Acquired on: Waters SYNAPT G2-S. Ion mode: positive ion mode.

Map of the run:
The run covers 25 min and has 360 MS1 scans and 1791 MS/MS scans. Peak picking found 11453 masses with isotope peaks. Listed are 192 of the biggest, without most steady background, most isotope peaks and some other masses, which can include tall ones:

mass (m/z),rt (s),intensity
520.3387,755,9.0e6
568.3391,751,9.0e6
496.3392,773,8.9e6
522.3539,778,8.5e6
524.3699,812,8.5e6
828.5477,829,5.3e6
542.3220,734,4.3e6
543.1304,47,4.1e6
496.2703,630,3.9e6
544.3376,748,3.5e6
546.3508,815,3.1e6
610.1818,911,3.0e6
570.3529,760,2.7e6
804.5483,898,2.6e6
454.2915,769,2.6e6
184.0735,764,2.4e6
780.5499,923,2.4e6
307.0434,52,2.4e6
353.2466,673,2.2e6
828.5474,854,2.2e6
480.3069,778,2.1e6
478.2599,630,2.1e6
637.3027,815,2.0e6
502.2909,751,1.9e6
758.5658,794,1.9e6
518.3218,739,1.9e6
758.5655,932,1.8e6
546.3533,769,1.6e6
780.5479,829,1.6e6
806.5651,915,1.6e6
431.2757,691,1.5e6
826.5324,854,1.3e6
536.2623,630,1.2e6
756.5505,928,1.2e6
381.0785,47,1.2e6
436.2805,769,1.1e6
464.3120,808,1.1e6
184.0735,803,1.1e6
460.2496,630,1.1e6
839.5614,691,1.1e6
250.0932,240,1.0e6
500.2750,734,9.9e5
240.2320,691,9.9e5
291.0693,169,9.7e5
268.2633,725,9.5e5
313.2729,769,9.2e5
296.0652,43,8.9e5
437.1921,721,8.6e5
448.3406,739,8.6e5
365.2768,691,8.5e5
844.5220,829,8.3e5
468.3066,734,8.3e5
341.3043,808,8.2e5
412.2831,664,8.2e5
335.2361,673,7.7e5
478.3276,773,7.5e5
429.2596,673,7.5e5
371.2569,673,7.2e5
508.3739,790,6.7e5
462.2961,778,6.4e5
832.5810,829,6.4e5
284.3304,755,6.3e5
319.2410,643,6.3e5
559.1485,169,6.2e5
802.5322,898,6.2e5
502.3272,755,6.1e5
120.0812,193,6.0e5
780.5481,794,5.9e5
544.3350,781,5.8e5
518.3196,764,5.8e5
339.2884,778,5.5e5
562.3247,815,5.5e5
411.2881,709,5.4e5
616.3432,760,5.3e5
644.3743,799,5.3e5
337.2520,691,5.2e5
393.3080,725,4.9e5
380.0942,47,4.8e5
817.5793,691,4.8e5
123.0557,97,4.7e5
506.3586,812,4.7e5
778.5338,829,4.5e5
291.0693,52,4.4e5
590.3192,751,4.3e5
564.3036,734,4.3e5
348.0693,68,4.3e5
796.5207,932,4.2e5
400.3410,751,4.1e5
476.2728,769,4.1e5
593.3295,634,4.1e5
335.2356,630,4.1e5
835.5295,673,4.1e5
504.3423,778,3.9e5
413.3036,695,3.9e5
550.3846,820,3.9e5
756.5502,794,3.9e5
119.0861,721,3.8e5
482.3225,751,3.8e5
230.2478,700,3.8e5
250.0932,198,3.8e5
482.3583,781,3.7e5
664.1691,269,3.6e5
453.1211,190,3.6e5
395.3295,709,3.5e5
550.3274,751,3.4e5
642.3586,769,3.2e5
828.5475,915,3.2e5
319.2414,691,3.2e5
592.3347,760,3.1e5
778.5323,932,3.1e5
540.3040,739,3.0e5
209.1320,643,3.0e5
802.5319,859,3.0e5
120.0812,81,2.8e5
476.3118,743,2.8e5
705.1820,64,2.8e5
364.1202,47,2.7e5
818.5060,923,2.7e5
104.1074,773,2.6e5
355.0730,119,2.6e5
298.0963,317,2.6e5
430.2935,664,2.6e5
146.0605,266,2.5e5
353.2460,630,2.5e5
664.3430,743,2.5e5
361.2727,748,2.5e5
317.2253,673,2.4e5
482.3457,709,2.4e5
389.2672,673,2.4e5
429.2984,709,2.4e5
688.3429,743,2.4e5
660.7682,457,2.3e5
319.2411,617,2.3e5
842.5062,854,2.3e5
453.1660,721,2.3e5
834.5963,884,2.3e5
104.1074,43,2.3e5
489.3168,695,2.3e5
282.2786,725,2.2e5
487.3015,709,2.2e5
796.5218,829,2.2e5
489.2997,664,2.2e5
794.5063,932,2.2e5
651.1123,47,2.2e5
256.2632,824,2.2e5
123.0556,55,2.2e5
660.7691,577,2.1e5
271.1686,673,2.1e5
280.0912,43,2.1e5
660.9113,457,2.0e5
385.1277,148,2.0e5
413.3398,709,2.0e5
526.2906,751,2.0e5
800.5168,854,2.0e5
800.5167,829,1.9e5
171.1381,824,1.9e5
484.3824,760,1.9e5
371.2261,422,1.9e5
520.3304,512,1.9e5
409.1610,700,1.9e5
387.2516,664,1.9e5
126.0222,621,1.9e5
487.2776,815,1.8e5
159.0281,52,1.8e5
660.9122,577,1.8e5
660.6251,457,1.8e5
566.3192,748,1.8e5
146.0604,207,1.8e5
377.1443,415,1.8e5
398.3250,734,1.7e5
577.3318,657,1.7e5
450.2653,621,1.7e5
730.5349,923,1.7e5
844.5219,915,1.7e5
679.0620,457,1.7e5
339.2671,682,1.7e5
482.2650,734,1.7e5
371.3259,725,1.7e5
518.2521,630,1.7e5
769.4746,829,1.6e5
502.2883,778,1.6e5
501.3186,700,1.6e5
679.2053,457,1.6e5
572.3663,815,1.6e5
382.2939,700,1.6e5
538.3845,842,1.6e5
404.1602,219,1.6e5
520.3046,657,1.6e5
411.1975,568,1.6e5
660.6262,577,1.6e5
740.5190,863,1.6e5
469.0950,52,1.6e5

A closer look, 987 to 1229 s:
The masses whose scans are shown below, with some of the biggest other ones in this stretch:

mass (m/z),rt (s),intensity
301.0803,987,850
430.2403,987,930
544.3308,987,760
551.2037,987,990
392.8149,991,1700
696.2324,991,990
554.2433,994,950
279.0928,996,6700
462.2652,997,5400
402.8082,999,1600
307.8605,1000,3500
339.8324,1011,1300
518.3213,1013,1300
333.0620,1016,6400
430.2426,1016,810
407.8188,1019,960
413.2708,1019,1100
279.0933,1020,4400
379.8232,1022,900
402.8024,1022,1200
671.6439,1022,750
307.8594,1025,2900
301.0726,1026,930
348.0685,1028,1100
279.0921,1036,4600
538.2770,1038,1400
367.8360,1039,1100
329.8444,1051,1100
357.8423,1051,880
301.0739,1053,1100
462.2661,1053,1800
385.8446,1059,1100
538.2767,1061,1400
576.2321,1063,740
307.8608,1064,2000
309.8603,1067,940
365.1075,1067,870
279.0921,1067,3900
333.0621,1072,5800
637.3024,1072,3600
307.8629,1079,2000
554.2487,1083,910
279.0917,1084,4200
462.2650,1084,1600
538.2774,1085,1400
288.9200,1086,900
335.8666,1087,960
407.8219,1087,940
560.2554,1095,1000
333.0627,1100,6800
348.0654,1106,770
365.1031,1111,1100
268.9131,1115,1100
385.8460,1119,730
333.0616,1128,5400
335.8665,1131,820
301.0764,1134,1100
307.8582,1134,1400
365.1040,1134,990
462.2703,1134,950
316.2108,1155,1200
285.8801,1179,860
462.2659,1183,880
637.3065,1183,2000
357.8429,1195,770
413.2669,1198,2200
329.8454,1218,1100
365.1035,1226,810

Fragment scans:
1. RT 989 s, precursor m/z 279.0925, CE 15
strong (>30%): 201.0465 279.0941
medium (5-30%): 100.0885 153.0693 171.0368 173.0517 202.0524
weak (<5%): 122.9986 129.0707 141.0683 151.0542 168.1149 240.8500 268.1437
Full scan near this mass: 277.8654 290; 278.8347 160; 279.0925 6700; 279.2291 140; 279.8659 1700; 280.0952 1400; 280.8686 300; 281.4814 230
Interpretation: Tentatively Triphenylphosphine oxide, O=P(c1ccccc1)(c1ccccc1)c1ccccc1 (C18H15OP, [M+H]+). Estimated probability 0.58. Class: Benzene and substituted derivatives. This scan alone may not settle the call.
Peak assignments: m/z 201.0465 C12H10OP+ loss of C6H6; m/z 279.0941 precursor
Candidates for C18H15OP [M+H]+, with the chance of each: Triphenylphosphine oxide, O=P(c1ccccc1)(c1ccccc1)c1ccccc1 (0.58); something else (0.42)

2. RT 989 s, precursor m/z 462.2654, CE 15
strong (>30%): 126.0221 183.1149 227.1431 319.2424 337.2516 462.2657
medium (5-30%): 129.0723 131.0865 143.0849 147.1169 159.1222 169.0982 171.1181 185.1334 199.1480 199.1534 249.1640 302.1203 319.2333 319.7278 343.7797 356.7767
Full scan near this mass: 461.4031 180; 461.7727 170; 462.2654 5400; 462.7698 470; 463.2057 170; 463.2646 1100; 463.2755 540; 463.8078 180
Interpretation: Best ion formula, uncertain: C26H40NO4S+. Estimated probability 0.80.
Peak assignments: m/z 126.0221 C2H8NO3S+; m/z 131.0865 C10H11+; m/z 143.0849 C11H11+; m/z 147.1169 C11H15+; m/z 171.1181 C13H15+; m/z 185.1334 C14H17+; m/z 199.1480 C15H19+; m/z 227.1431 C16H19O+; m/z 249.1640 C19H21+; m/z 302.1203 C17H20NO2S+; m/z 319.2333 C20H33NS+•; m/z 319.2424 C24H31+; m/z 462.2657 precursor

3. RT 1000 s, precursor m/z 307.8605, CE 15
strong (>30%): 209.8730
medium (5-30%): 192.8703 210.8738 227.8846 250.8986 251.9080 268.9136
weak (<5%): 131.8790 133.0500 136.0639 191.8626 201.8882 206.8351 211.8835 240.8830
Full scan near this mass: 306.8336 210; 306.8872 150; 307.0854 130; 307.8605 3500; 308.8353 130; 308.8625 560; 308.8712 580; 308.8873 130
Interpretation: Reads as inorganic or metal-containing ion. Estimated probability 0.80.

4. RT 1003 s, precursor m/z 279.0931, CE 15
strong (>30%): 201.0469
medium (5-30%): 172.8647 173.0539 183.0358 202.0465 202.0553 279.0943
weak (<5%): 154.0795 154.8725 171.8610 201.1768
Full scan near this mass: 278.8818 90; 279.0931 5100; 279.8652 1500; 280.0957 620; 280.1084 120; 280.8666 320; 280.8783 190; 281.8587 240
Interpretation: Tentatively Triphenylphosphine oxide, O=P(c1ccccc1)(c1ccccc1)c1ccccc1 (C18H15OP, [M+H]+). This scan alone may not settle the call. Estimated probability 0.58.
Peak assignments: m/z 201.0469 C12H10OP+ loss of C6H6; m/z 279.0943 precursor
Candidates for C18H15OP [M+H]+, with the chance of each: Triphenylphosphine oxide, O=P(c1ccccc1)(c1ccccc1)c1ccccc1 (0.58); something else (0.42)

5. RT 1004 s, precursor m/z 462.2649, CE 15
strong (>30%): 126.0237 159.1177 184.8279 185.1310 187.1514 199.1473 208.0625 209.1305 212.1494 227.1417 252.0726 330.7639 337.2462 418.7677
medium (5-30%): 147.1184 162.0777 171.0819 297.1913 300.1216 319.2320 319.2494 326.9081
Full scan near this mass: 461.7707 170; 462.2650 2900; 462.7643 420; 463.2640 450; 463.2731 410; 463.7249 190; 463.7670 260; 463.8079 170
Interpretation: Low-mass fragments fit 162.0777 C7H8N5+, 159.1177 C12H15+. No confident formula. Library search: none.

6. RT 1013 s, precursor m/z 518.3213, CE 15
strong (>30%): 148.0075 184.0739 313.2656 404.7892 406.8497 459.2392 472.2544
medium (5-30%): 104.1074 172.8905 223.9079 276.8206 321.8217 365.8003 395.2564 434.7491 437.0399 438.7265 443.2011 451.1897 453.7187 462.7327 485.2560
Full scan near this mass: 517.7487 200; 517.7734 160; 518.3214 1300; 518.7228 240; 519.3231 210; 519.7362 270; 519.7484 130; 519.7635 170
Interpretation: Best ion formula, uncertain: C24H50NNaO7P+. This scan alone may not settle the call. Some main peaks are unassigned, so the spectrum may be mixed. The spectrum may be mixed.

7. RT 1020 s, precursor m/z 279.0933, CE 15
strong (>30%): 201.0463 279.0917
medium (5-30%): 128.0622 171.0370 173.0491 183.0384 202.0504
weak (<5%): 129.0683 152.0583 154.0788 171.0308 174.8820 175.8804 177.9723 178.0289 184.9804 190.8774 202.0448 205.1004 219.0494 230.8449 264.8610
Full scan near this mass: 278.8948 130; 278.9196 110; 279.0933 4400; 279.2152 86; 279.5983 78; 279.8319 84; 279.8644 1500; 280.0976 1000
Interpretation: Tentatively Triphenylphosphine oxide, O=P(c1ccccc1)(c1ccccc1)c1ccccc1 (C18H15OP, [M+H]+). Estimated probability 0.58. Class: Benzene and substituted derivatives.
Peak assignments: m/z 201.0463 C12H10OP+ loss of C6H6; m/z 279.0917 precursor
Candidates for C18H15OP [M+H]+, with the chance of each: Triphenylphosphine oxide, O=P(c1ccccc1)(c1ccccc1)c1ccccc1 (0.58); something else (0.42)

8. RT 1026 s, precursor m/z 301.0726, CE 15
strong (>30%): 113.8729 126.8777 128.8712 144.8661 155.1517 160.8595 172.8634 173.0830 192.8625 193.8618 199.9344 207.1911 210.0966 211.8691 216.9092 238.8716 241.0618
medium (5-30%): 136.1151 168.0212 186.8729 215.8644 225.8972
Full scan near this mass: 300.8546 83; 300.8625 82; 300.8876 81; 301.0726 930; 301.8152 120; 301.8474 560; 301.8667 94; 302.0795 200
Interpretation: Best ion formula, uncertain: C18H15NaOP+. Another ion of the same compound would help confirm this. Some main peaks are unassigned, so the spectrum may be mixed.

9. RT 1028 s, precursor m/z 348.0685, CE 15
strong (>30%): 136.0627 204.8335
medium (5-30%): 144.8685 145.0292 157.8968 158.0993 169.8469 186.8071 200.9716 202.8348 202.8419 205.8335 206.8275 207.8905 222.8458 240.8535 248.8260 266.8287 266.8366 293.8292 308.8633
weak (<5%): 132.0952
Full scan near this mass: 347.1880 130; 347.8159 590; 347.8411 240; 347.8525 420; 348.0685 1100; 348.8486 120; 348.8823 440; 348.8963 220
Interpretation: Best ion formula, uncertain: C10H15N5O7P+. This spectrum alone may not be enough to confirm it. Some main peaks are unassigned, so the spectrum may be mixed. The spectrum may be mixed.

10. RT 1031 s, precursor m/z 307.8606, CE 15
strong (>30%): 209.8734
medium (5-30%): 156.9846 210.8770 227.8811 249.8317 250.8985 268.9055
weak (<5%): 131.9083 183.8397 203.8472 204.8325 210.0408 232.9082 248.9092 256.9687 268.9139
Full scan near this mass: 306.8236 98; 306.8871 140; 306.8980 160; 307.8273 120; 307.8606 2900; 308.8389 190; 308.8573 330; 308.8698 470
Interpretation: Reads as inorganic or metal-containing ion. Estimated probability 0.80.

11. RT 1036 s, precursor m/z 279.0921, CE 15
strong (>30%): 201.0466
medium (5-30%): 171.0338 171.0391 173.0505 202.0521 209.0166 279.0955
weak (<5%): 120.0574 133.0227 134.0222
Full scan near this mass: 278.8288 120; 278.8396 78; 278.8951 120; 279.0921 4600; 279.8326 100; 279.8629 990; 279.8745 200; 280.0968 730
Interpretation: [M+H]+ of C18H15OP, probably Triphenylphosphine oxide, O=P(c1ccccc1)(c1ccccc1)c1ccccc1. Estimated probability 0.72.
Peak assignments: m/z 201.0466 C12H10OP+ (piece *P(=O)(c1ccccc1)c1ccccc1); m/z 279.0955 precursor
Candidates for C18H15OP [M+H]+, with the chance of each: Triphenylphosphine oxide, O=P(c1ccccc1)(c1ccccc1)c1ccccc1 (0.72); something else (0.28)

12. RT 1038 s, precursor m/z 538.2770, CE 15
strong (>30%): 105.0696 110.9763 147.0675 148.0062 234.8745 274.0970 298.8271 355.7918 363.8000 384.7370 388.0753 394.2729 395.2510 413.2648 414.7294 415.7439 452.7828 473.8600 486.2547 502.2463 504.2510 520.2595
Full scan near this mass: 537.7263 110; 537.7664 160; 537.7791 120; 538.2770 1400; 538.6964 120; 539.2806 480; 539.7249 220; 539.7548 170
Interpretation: Best ion formula, uncertain: C26H45NNaO7S+. This scan alone may not settle the call. Some main peaks are unassigned, so the spectrum may be mixed. The spectrum may be mixed.

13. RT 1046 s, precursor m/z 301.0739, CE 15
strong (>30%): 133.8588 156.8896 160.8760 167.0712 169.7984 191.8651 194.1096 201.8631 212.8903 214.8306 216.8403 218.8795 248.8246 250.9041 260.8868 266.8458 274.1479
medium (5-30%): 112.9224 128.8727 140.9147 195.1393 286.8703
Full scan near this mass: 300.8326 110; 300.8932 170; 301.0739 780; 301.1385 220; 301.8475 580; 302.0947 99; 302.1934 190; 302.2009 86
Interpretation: The ion is C18H15NaOP+. Another ion of the same compound would help confirm this. Some main peaks are unassigned, so the spectrum may be mixed. The spectrum may be mixed.

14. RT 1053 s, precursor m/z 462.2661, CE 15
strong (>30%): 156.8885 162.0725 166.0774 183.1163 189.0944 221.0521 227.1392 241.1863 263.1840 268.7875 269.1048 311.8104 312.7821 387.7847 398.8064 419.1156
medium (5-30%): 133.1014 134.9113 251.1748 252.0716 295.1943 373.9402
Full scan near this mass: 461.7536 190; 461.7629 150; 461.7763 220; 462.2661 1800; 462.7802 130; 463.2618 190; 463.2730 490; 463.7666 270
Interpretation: Low-mass fragments fit 133.1014 C10H13+. No confident formula. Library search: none. The spectrum may be mixed.

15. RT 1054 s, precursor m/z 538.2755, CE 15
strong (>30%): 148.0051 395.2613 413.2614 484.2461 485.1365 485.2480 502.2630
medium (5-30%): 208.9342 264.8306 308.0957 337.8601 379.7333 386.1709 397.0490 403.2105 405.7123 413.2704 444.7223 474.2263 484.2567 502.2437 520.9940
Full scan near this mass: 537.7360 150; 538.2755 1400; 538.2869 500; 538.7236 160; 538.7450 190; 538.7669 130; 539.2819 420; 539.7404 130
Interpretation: Precursor loses 3 H2O to 484.2461. No confident formula. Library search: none. The spectrum may be mixed.

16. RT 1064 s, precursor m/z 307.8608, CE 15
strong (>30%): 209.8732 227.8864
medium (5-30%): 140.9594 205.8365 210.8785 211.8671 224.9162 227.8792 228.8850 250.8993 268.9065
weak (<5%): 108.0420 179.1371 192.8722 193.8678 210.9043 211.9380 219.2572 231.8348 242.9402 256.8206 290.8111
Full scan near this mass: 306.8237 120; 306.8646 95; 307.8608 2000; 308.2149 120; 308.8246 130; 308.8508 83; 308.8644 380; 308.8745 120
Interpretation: Reads as inorganic or metal-containing ion. This scan alone may not settle the call. Estimated probability 0.78.

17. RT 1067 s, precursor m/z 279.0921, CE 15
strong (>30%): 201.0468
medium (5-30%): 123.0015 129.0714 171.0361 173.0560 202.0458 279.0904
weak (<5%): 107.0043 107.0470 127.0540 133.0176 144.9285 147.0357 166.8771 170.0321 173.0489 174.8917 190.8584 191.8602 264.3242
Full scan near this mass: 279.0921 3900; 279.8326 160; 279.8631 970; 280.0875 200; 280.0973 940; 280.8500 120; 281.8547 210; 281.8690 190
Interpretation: Tentatively Triphenylphosphine oxide, O=P(c1ccccc1)(c1ccccc1)c1ccccc1 (C18H15OP, [M+H]+). Estimated probability 0.58. Class: Benzene and substituted derivatives.
Peak assignments: m/z 201.0468 C12H10OP+ loss of C6H6
Candidates for C18H15OP [M+H]+, with the chance of each: Triphenylphosphine oxide, O=P(c1ccccc1)(c1ccccc1)c1ccccc1 (0.58); something else (0.42)

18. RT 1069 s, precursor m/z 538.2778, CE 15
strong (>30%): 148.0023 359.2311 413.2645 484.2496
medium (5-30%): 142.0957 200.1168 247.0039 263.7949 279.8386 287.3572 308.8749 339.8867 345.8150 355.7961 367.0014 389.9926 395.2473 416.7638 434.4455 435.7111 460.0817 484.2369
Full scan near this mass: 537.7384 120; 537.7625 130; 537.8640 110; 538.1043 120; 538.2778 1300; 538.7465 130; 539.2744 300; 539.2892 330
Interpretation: The ion is C26H45NNaO7S+. This scan alone may not settle the call. Some main peaks are unassigned, so the spectrum may be mixed. The spectrum may be mixed.

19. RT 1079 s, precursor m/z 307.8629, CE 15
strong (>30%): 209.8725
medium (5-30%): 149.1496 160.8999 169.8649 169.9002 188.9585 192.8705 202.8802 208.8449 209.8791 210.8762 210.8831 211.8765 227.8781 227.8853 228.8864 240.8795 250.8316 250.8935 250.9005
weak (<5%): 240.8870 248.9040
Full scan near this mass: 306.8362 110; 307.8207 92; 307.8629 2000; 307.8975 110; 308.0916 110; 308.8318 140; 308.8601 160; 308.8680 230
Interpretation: Reads as inorganic or metal-containing ion. This scan alone may not settle the call. Estimated probability 0.73.

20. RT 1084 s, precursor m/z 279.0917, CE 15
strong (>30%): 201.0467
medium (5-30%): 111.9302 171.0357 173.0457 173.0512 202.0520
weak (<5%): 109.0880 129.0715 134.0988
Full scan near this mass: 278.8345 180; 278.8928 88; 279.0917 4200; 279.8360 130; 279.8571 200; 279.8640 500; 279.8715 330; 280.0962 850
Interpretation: Tentatively Triphenylphosphine oxide, O=P(c1ccccc1)(c1ccccc1)c1ccccc1 (C18H15OP, [M+H]+). This scan alone may not settle the call. Estimated probability 0.70.
Peak assignments: m/z 201.0467 C12H10OP+ loss of C6H6
Candidates for C18H15OP [M+H]+, with the chance of each: Triphenylphosphine oxide, O=P(c1ccccc1)(c1ccccc1)c1ccccc1 (0.70); something else (0.30)

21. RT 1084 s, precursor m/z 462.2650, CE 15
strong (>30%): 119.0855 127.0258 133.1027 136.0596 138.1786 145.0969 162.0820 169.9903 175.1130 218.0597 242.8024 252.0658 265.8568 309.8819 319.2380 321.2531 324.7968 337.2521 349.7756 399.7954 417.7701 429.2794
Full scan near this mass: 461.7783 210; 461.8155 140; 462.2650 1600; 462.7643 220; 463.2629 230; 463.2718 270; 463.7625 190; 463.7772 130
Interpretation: Low-mass fragments fit 145.0969 C6H13N2O2+, 119.0855 C9H11+. No confident formula. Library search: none. The spectrum may be mixed.

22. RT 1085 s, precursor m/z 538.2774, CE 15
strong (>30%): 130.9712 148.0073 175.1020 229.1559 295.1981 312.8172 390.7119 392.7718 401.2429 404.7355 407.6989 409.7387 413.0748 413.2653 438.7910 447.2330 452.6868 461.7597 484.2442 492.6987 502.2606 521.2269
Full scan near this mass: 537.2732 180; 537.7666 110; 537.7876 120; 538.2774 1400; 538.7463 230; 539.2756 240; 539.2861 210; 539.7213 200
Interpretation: Best ion formula, uncertain: C26H45NNaO7S+. This scan alone may not settle the call. Some main peaks are unassigned, so the spectrum may be mixed. The spectrum may be mixed.

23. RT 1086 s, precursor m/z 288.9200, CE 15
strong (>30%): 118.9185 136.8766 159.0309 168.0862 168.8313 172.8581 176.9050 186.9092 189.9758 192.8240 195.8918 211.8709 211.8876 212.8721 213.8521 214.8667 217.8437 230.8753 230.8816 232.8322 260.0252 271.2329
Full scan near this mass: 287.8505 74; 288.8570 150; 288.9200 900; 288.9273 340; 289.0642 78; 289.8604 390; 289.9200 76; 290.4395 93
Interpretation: Best ion formula, uncertain: C9H6O3PS3+. Some main peaks are unassigned, so the spectrum may be mixed. The spectrum may be mixed.

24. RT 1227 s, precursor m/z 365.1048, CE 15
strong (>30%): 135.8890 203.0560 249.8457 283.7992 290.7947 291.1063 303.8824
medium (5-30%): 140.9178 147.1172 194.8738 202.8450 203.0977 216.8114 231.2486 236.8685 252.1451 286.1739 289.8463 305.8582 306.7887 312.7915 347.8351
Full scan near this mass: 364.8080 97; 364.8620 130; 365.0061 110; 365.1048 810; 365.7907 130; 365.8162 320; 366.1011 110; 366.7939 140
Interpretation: Precursor loses C2H2O3 to 291.1063. Low-mass fragments fit 147.1172 C11H15+. No confident formula. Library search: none. The spectrum may be mixed.

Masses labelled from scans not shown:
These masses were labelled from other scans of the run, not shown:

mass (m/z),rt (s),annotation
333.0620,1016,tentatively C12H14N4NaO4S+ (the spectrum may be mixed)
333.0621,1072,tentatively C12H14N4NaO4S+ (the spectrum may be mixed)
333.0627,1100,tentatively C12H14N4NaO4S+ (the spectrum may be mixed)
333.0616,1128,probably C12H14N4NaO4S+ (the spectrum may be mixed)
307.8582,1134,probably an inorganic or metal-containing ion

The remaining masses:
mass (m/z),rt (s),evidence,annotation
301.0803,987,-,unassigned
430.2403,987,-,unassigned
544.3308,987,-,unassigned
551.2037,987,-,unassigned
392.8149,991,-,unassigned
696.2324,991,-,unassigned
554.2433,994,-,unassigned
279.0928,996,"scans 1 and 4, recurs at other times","tentatively Triphenylphosphine oxide, C18H15OP [M+H]+, usually a lab contaminant (perhaps background, or a peak's tail)"
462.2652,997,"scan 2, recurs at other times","tentatively C26H40NO4S+ (perhaps background, or a peak's tail)"
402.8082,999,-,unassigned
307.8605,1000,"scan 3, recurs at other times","probably an inorganic or metal-containing ion (perhaps background, or a peak's tail)"
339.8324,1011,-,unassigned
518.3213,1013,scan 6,tentatively C24H50NNaO7P+ (the spectrum may be mixed)
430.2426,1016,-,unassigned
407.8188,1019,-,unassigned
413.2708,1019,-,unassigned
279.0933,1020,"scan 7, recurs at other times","tentatively Triphenylphosphine oxide, C18H15OP [M+H]+, usually a lab contaminant (perhaps background, or a peak's tail)"
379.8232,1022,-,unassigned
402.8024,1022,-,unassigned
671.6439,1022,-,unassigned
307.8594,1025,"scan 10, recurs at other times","probably an inorganic or metal-containing ion (perhaps background, or a peak's tail)"
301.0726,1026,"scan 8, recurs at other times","tentatively C18H15NaOP+ (the spectrum may be mixed) (perhaps background, or a peak's tail)"
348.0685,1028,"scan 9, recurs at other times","tentatively C10H15N5O7P+ (the spectrum may be mixed) (perhaps background, or a peak's tail)"
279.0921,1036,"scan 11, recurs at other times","likely Triphenylphosphine oxide, C18H15OP [M+H]+, usually a lab contaminant (perhaps background, or a peak's tail)"
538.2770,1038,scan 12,tentatively C26H45NNaO7S+ (the spectrum may be mixed)
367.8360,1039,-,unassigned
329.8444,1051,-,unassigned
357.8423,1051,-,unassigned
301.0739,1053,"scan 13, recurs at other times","probably C18H15NaOP+ (the spectrum may be mixed) (perhaps background, or a peak's tail)"
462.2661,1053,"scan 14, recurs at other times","unassigned (perhaps background, or a peak's tail)"
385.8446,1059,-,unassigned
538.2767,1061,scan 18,probably C26H45NNaO7S+ (the spectrum may be mixed)
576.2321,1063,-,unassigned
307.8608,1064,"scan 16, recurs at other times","probably an inorganic or metal-containing ion (perhaps background, or a peak's tail)"
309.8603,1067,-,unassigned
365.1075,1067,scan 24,unassigned
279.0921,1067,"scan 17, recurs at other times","tentatively Triphenylphosphine oxide, C18H15OP [M+H]+, usually a lab contaminant (perhaps background, or a peak's tail)"
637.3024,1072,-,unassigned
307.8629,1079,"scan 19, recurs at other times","probably an inorganic or metal-containing ion (perhaps background, or a peak's tail)"
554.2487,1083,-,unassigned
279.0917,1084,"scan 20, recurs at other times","tentatively Triphenylphosphine oxide, C18H15OP [M+H]+, usually a lab contaminant (perhaps background, or a peak's tail)"
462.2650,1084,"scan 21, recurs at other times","unassigned (perhaps background, or a peak's tail)"
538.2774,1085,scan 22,tentatively C26H45NNaO7S+ (the spectrum may be mixed)
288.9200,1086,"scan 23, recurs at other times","tentatively C9H6O3PS3+ (the spectrum may be mixed) (perhaps background, or a peak's tail)"
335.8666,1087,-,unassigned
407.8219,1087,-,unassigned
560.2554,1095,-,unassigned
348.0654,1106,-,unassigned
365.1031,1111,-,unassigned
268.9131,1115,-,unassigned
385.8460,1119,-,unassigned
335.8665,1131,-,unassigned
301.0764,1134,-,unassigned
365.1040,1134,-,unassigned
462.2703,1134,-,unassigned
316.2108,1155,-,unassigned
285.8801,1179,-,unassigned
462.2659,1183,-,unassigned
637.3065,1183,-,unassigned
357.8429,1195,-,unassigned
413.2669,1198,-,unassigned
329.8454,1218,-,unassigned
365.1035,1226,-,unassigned